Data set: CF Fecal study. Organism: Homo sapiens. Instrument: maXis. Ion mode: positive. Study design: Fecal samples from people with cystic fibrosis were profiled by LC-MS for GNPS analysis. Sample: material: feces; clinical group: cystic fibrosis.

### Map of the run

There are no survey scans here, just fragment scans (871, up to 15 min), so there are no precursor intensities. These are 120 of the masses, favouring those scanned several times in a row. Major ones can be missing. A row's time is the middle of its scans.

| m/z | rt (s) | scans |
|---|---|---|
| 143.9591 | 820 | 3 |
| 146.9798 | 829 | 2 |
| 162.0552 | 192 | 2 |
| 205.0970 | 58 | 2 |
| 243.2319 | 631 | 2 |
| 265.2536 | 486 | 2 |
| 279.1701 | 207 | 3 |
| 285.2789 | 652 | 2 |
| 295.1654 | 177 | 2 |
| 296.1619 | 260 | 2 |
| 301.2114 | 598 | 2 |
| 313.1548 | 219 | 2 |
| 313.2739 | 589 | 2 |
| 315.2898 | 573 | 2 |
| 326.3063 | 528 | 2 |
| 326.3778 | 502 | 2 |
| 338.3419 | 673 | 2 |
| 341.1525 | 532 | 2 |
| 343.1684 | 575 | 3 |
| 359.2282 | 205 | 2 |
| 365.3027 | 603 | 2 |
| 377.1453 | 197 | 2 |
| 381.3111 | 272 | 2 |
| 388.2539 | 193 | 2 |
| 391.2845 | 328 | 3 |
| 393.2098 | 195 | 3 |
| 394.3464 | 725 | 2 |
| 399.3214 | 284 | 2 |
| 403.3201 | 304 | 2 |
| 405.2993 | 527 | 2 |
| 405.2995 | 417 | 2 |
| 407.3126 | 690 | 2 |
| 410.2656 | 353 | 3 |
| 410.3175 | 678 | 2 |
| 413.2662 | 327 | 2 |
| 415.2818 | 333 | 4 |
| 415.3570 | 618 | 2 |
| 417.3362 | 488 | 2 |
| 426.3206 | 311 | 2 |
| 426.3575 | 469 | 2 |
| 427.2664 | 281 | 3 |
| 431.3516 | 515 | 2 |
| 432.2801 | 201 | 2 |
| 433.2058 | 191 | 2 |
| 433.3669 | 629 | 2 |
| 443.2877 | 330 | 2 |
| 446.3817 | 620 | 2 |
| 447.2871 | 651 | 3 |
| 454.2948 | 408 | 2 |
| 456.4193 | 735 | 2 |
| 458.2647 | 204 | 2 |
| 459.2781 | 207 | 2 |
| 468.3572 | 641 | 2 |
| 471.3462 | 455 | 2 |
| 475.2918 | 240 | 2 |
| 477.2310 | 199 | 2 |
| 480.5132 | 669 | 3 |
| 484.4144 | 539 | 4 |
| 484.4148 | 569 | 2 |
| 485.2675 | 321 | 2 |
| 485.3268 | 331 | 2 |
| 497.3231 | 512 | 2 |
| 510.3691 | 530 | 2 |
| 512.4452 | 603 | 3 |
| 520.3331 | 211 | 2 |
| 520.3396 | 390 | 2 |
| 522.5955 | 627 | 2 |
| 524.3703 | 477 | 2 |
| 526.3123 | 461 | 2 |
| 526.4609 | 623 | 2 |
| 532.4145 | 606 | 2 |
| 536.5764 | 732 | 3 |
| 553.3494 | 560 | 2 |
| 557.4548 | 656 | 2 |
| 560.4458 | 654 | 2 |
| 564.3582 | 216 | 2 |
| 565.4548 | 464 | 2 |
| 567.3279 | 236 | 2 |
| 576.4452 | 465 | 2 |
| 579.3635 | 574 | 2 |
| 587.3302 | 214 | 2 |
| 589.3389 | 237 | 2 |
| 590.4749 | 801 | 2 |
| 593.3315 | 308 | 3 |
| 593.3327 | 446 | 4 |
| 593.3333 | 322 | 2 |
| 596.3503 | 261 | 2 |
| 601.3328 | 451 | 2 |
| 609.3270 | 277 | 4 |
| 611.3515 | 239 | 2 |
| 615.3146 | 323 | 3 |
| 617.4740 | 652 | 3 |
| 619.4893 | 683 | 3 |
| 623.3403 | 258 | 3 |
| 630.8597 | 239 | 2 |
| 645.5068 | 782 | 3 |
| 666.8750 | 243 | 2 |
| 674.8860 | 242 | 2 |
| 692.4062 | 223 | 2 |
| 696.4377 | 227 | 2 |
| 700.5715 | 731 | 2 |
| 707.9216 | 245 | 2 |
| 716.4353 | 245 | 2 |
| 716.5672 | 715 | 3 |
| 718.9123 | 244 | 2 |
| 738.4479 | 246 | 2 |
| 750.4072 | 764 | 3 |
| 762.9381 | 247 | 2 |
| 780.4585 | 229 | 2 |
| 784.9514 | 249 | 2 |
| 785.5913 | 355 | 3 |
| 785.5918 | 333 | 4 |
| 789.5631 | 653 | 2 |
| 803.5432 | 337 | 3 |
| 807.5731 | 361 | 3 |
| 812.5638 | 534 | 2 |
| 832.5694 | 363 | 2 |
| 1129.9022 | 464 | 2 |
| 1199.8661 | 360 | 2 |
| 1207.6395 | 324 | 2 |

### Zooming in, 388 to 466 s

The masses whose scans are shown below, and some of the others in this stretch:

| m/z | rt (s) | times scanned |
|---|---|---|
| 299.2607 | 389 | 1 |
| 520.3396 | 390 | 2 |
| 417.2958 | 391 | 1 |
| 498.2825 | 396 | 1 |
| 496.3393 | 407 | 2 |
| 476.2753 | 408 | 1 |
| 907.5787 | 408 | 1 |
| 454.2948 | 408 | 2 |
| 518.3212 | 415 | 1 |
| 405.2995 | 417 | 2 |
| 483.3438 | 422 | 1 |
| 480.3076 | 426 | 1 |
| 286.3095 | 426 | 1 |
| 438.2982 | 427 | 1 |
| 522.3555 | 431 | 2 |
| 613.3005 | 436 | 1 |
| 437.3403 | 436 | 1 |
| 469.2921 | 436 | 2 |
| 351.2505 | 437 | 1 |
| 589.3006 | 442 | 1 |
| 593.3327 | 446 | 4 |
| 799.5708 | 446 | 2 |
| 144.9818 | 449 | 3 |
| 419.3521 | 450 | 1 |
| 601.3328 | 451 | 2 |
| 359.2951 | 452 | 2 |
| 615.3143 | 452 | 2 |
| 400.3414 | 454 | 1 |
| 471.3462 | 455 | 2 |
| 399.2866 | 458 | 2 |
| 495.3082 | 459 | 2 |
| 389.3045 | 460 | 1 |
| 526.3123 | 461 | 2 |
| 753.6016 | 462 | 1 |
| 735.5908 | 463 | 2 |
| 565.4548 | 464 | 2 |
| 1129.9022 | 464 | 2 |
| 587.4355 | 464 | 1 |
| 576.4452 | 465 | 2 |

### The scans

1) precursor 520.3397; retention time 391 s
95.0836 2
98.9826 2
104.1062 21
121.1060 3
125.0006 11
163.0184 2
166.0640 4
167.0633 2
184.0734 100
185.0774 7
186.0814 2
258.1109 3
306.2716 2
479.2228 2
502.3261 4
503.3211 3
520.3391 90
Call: LPC 18:2, C26H50NO7P, [M+H]+; lysophosphatidylcholine by its class-specific fragments.
Peaks:
- 104.1062: C5H14NO+
- 125.0006: C2H6O4P+
- 166.0640: C12H8N+
- 184.0734: C5H15NO4P+
- 520.3391: C26H51NO7P+ precursor

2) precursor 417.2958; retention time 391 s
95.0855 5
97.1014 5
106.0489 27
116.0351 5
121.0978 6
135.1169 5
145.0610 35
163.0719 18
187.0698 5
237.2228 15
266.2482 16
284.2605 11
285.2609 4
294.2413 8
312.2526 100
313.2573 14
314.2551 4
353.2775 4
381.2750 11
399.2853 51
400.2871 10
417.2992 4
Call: C21H41N2O6+; most likely C21H40N2O6 as [M+H]+. No structure assigned. Class: Carboxylic acids and derivatives.
Peaks:
- 95.0855: C7H11+
- 97.1014: C7H13+
- 106.0489: C3H8NO3+
- 116.0351: C4H6NO3+
- 121.0978: C4H13N2O2+
- 135.1169: C10H15+
- 145.0610: C5H9N2O3+
- 163.0719: C5H11N2O4+
- 266.2482: C17H32NO+
- 294.2413: C18H32NO2+
- 312.2526: C18H34NO3+
- 381.2750: C21H37N2O4+
- 399.2853: C21H39N2O5+
- 417.2992: C21H41N2O6+ precursor
Ranked candidates for C21H40N2O6 [M+H]+:
- 0.20 CCCCCCCCCCCCCC(O)CC(=O)NCC(=O)NC(CO)C(=O)O (in silico)
- 0.04 CC(C)CCCCCCCCCCC(O)CC(=O)NCC(=O)NC(CO)C(=O)O (in silico)
- 0.76 other

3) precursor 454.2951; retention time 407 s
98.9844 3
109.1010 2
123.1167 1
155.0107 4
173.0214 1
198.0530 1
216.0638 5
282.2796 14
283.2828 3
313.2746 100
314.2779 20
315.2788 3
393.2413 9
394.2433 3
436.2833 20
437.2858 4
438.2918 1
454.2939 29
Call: Fragments are those of a lysophosphatidylethanolamine. Mass fits LPE 16:0, C21H44NO7P, as [M+H]+.
Peaks:
- 216.0638: C5H15NO6P+
- 282.2796: C18H36NO+
- 313.2746: C19H37O3+
- 393.2413: C19H38O6P+
- 436.2833: C21H43NO6P+
- 454.2939: C21H45NO7P+ precursor

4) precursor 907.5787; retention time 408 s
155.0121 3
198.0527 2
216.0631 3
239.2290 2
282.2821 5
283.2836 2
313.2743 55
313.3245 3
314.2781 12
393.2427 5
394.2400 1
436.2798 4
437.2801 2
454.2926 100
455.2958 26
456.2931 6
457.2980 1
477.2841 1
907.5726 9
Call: Appears at about the same time as scan 3, and together they fit one molecule, C21H44NO7P, as [M+H]+ there and [2M+H]+ here. So this ion is probably C42H89N2O14P2+.
Peaks:
- 313.2743: C19H37O3+
- 436.2798: C21H43NO6P+
- 907.5726: C42H89N2O14P2+ precursor

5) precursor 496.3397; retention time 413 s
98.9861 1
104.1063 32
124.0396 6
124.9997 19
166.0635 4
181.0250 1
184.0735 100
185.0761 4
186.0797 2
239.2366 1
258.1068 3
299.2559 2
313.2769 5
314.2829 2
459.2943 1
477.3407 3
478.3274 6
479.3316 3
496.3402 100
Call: [M+H]+ of LPC 16:0, C24H50NO7P (rule-based lipid annotation).
Peaks:
- 104.1063: C5H14NO+
- 124.0396: C6H6NO2+
- 124.9997: C2H6O4P+
- 184.0735: C5H15NO4P+
- 478.3274: C24H49NO6P+
- 496.3402: C24H51NO7P+ precursor

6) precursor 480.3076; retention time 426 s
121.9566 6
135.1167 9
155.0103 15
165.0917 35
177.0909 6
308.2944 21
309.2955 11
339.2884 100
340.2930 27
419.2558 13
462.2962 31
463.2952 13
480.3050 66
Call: LPE 18:1, C23H46NO7P, [M+H]+; lysophosphatidylethanolamine by its class-specific fragments.
Peaks:
- 135.1167: C10H15+
- 155.0103: C3H8O5P+
- 165.0917: C10H13O2+
- 177.0909: C11H13O2+
- 308.2944: C20H38NO+
- 339.2884: C21H39O3+
- 419.2558: C21H40O6P+
- 462.2962: C23H45NO6P+
- 480.3050: C23H47NO7P+ precursor

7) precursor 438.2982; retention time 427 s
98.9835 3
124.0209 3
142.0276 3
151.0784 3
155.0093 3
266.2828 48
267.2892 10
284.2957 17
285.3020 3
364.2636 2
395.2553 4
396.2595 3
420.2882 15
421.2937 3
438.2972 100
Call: [M+H]+ of C21H44NO6P. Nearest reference: LPE O-16:1; the fit is partial.
Peaks:
- 98.9835: H4O4P+
- 155.0093: C3H8O5P+
- 266.2828: C18H36N+
- 284.2957: C18H38NO+
- 420.2882: C21H43NO5P+
- 438.2972: C21H45NO6P+ precursor

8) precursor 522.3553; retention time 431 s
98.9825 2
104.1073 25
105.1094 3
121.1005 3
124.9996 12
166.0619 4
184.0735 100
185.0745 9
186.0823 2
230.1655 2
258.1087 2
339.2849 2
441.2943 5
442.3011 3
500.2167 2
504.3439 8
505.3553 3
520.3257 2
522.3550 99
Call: [M+H]+ of LPC 18:1, C26H52NO7P (rule-based lipid annotation).
Peaks:
- 104.1073: C5H14NO+
- 124.9996: C2H6O4P+
- 184.0735: C5H15NO4P+
- 504.3439: C26H51NO6P+
- 522.3550: C26H53NO7P+ precursor

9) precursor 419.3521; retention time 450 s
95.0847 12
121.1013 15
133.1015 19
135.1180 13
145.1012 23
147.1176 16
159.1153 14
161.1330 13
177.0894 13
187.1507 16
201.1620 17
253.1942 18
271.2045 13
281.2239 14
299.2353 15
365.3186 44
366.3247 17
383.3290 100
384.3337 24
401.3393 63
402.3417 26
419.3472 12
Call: Composition C27H47O3+; not identified further. Class: Steroids and steroid derivatives.
Peaks:
- 95.0847: C7H11+
- 121.1013: C9H13+
- 133.1015: C10H13+
- 145.1012: C11H13+
- 147.1176: C11H15+
- 161.1330: C12H17+
- 365.3186: C27H41+
- 383.3290: C27H43O+
- 401.3393: C27H45O2+
- 419.3472: C27H47O3+ precursor

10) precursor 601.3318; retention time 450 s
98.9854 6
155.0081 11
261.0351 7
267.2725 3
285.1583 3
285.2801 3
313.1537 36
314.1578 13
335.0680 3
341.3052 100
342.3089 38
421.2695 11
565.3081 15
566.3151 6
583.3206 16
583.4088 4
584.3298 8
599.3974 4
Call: A weak lead: LPI 18:0, C27H53O12P, [M+H]+. This ion alone may not settle the call.
Peaks:
- 341.3052: C21H41O3+
- 421.2695: C21H42O6P+

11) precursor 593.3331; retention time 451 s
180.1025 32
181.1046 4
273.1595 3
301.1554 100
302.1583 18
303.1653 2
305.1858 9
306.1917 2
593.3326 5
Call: Composition C33H45N4O6+; not identified further. Class: Tetrapyrroles and derivatives.
Peaks:
- 180.1025: C10H14NO2+
- 301.1554: C17H21N2O3+
- 305.1858: C17H25N2O3+
- 593.3326: C33H45N4O6+ precursor

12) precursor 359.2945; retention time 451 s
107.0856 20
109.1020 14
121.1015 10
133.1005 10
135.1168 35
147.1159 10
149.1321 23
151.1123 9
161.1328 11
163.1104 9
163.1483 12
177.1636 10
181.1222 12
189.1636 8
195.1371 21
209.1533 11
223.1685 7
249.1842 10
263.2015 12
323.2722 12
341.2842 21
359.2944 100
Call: Composition C24H39O2+; not identified further. Class: Steroids and steroid derivatives.
Peaks:
- 107.0856: C8H11+
- 109.1020: C8H13+
- 121.1015: C9H13+
- 133.1005: C10H13+
- 135.1168: C10H15+
- 147.1159: C11H15+
- 149.1321: C11H17+
- 151.1123: C10H15O+
- 161.1328: C12H17+
- 163.1483: C12H19+
- 177.1636: C13H21+
- 181.1222: C11H17O2+
- 189.1636: C14H21+
- 195.1371: C12H19O2+
- 209.1533: C13H21O2+
- 223.1685: C14H23O2+
- 249.1842: C16H25O2+
- 263.2015: C17H27O2+
- 323.2722: C24H35+
- 341.2842: C24H37O+
- 359.2944: C24H39O2+ precursor

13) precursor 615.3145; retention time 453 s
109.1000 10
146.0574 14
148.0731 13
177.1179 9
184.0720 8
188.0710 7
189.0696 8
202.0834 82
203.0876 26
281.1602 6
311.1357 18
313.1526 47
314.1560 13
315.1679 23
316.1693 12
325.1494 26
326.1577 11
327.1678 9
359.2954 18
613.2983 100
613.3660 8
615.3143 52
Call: C33H44N4NaO6+; most likely C33H44N4O6 as [M+Na]+. No structure assigned.
Peaks:
- 146.0574: C7H9NNaO+
- 148.0731: C7H11NNaO+
- 184.0720: C7H10N3O3+
- 188.0710: C11H10NO2+
- 189.0696: C15H9+
- 202.0834: C10H13NNaO2+
- 281.1602: C13H21N4O3+
- 313.1526: C16H22N2NaO3+
- 315.1679: C16H24N2NaO3+
- 316.1693: C22H22NO+
- 326.1577: C14H25NNaO6+
- 327.1678: C17H24N2NaO3+
- 359.2954: C24H39O2+
- 615.3143: C33H44N4NaO6+ precursor
Ranked candidates for C33H44N4O6 [M+Na]+:
- 0.27 CCC1=C(C)C(Cc2[nH]c(Cc3[nH]c(CC4NC(=O)C(CC)=C4C)c(C)c3CCC(=O)O)c(CCC(=O)O)c2C)NC1=O
- 0.26 Urobilinogen, CCC1=C(C)C(Cc2[nH]c(Cc3[nH]c(CC4NC(=O)C(C)=C4CC)c(C)c3CCC(=O)O)c(CCC(=O)O)c2C)NC1=O
- 0.47 other

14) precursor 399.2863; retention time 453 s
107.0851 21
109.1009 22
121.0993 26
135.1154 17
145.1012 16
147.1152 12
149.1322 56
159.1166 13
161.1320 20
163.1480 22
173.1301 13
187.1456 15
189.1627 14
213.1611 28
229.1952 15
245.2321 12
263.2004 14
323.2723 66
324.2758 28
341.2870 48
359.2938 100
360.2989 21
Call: [M+Na]+ of C24H40O3. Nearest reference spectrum Lithocholic acid, CC(CCC(=O)O)C1CCC2C3CCC4CC(O)CCC4(C)C3CCC12C; the fit is partial, so an isomer is as likely. Compound class: Lipids and lipid-like molecules > Steroids and steroid derivatives.
Peaks:
- 107.0851: C8H11+
- 109.1009: C8H13+
- 145.1012: C11H13+
- 149.1322: C11H17+
- 159.1166: C12H15+
- 161.1320: C12H17+
- 163.1480: C12H19+
- 189.1627: C14H21+
- 229.1952: C17H25+
- 263.2004: C17H27O2+
- 359.2938: C24H39O2+

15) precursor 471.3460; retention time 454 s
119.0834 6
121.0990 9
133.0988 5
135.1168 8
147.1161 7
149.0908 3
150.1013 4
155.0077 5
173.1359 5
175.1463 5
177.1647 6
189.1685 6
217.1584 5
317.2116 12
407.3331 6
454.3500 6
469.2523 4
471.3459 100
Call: Composition C30H47O4+; not identified further.

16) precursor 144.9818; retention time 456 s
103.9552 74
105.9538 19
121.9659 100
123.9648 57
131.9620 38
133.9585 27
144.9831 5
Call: Reads as inorganic or metal-containing ion.

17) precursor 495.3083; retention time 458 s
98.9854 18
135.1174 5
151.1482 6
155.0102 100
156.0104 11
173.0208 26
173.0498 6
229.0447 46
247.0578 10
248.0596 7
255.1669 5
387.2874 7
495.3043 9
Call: C24H48O8P+; most likely C24H47O8P as [M+H]+. No structure assigned. Class: Glycerophospholipids.
Peaks:
- 135.1174: C10H15+
- 151.1482: C11H19+
- 155.0102: C3H8O5P+
- 173.0208: C3H10O6P+
- 247.0578: C6H16O8P+
- 495.3043: C24H48O8P+ precursor

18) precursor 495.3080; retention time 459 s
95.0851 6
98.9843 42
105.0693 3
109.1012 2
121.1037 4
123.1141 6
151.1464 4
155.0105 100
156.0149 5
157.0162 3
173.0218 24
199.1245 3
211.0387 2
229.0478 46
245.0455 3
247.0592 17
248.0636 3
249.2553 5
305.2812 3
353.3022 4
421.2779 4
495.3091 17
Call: C24H48O8P+; most likely C24H47O8P as [M+H]+. No structure assigned. Class: Glycerophospholipids.
Peaks:
- 95.0851: C7H11+
- 98.9843: H4O4P+
- 155.0105: C3H8O5P+
- 173.0218: C3H10O6P+
- 229.0478: C6H14O7P+
- 495.3091: C24H48O8P+ precursor

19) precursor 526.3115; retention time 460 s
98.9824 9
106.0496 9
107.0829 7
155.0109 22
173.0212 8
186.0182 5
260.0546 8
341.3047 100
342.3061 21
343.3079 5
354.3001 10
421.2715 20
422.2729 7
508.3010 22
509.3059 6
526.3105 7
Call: Likely the lipid LPS 18:0 (C24H48NO9P, [M+H]+).
Peaks:
- 106.0496: C3H8NO3+
- 155.0109: C3H8O5P+
- 173.0212: C3H10O6P+
- 341.3047: C21H41O3+
- 354.3001: C21H40NO3+
- 421.2715: C21H42O6P+
- 508.3010: C24H47NO8P+
- 526.3105: C24H49NO9P+ precursor

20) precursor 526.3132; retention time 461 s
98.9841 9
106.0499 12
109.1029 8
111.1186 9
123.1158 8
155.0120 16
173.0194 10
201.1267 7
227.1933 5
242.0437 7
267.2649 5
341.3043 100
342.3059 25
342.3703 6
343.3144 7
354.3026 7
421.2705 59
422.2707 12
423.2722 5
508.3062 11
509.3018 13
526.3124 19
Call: Likely the lipid LPS 18:0 (C24H48NO9P, [M+H]+).
Peaks:
- 98.9841: H4O4P+
- 106.0499: C3H8NO3+
- 123.1158: C9H15+
- 201.1267: C14H17O+
- 341.3043: C21H41O3+
- 421.2705: C21H42O6P+
- 526.3124: C24H49NO9P+ precursor

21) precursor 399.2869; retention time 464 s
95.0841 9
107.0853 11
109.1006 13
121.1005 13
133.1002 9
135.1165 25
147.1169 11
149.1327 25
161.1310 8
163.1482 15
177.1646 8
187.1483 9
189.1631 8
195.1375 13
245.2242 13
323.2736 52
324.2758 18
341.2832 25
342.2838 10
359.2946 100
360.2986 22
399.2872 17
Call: C24H40O3, seen as [M+Na]+. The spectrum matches Lithocholic acid, CC(CCC(=O)O)C1CCC2C3CCC4CC(O)CCC4(C)C3CCC12C (MSI level 2). Class: Steroids and steroid derivatives.
Peaks:
- 107.0853: C8H11+
- 109.1006: C8H13+
- 121.1005: C9H13+
- 133.1002: C10H13+
- 135.1165: C10H15+
- 147.1169: C11H15+
- 149.1327: C11H17+
- 163.1482: C12H19+
- 177.1646: C13H21+
- 187.1483: C14H19+
- 189.1631: C14H21+
- 195.1375: C12H19O2+
- 323.2736: C24H35+
- 341.2832: C24H37O+
- 359.2946: C24H39O2+
- 399.2872: C24H40NaO3+ precursor

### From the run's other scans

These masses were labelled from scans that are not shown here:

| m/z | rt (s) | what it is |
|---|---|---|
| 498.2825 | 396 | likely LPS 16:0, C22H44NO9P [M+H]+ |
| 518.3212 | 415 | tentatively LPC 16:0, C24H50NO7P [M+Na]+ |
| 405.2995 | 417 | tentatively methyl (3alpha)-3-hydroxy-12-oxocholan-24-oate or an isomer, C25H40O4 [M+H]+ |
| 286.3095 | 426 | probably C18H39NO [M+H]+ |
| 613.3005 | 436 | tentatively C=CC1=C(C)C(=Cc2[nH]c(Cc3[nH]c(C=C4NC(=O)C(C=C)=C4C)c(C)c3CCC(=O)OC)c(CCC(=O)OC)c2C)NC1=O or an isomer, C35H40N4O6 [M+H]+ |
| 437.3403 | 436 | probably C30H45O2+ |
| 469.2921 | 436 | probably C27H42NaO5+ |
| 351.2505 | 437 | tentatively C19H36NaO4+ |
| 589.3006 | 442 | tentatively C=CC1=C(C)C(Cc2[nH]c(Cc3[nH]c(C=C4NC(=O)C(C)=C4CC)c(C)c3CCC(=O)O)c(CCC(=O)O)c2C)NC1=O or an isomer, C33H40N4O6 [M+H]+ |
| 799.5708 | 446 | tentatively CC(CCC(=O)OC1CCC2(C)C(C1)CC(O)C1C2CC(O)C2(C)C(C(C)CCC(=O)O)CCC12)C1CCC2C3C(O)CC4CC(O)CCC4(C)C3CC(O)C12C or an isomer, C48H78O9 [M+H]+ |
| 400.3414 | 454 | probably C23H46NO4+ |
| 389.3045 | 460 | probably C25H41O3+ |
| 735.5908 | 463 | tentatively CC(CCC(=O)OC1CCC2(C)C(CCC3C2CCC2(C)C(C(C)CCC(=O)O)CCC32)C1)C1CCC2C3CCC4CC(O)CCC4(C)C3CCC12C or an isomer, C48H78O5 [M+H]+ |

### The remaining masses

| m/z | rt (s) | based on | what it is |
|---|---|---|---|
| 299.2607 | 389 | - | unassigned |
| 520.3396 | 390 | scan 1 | LPC 18:2, C26H50NO7P [M+H]+ |
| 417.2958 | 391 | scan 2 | probably C21H40N2O6 [M+H]+ |
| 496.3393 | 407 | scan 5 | LPC 16:0, C24H50NO7P [M+H]+ |
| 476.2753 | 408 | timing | probably [M+Na]+ of the molecule that gives 454.2948 (LPE 16:0) |
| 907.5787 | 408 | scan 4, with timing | probably [2M+H]+ of the molecule that gives 454.2948 (LPE 16:0) |
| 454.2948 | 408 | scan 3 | LPE 16:0, C21H44NO7P [M+H]+ |
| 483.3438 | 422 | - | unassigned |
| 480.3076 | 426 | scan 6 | LPE 18:1, C23H46NO7P [M+H]+ |
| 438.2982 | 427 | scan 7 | tentatively LPE O-16:1 or an isomer, C21H44NO6P [M+H]+ |
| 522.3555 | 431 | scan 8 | LPC 18:1, C26H52NO7P [M+H]+ |
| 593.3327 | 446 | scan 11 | C33H45N4O6+ |
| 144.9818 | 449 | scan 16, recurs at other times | probably an inorganic or metal-containing ion (perhaps background, or a peak's tail) |
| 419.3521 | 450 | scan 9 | C27H47O3+ |
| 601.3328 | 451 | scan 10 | tentatively LPI 18:0, C27H53O12P [M+H]+ |
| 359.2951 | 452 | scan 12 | C24H39O2+ |
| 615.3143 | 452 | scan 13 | probably C33H44N4O6 [M+Na]+ |
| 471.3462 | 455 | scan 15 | probably C30H47O4+ |
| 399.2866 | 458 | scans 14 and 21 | putatively Lithocholic acid, C24H40O3 [M+Na]+ |
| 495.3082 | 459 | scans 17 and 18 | probably C24H47O8P [M+H]+ |
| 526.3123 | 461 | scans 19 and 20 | likely LPS 18:0, C24H48NO9P [M+H]+ |
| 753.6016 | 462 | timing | probably [2M+H]+ of the molecule that gives 399.2866 (putatively Lithocholic acid) |
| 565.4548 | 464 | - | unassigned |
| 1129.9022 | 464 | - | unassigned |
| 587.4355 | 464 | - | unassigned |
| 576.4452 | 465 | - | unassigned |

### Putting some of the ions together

- At 408 s, 3 masses probably come from one molecule, LPE 16:0 (C21H44NO7P): 454.2948 [M+H]+, 476.2753 [M+Na]+ and 907.5787 [2M+H]+.
- At 458 s, 2 masses probably come from one molecule, putatively Lithocholic acid (C24H40O3): 399.2866 [M+Na]+ and 753.6016 [2M+H]+.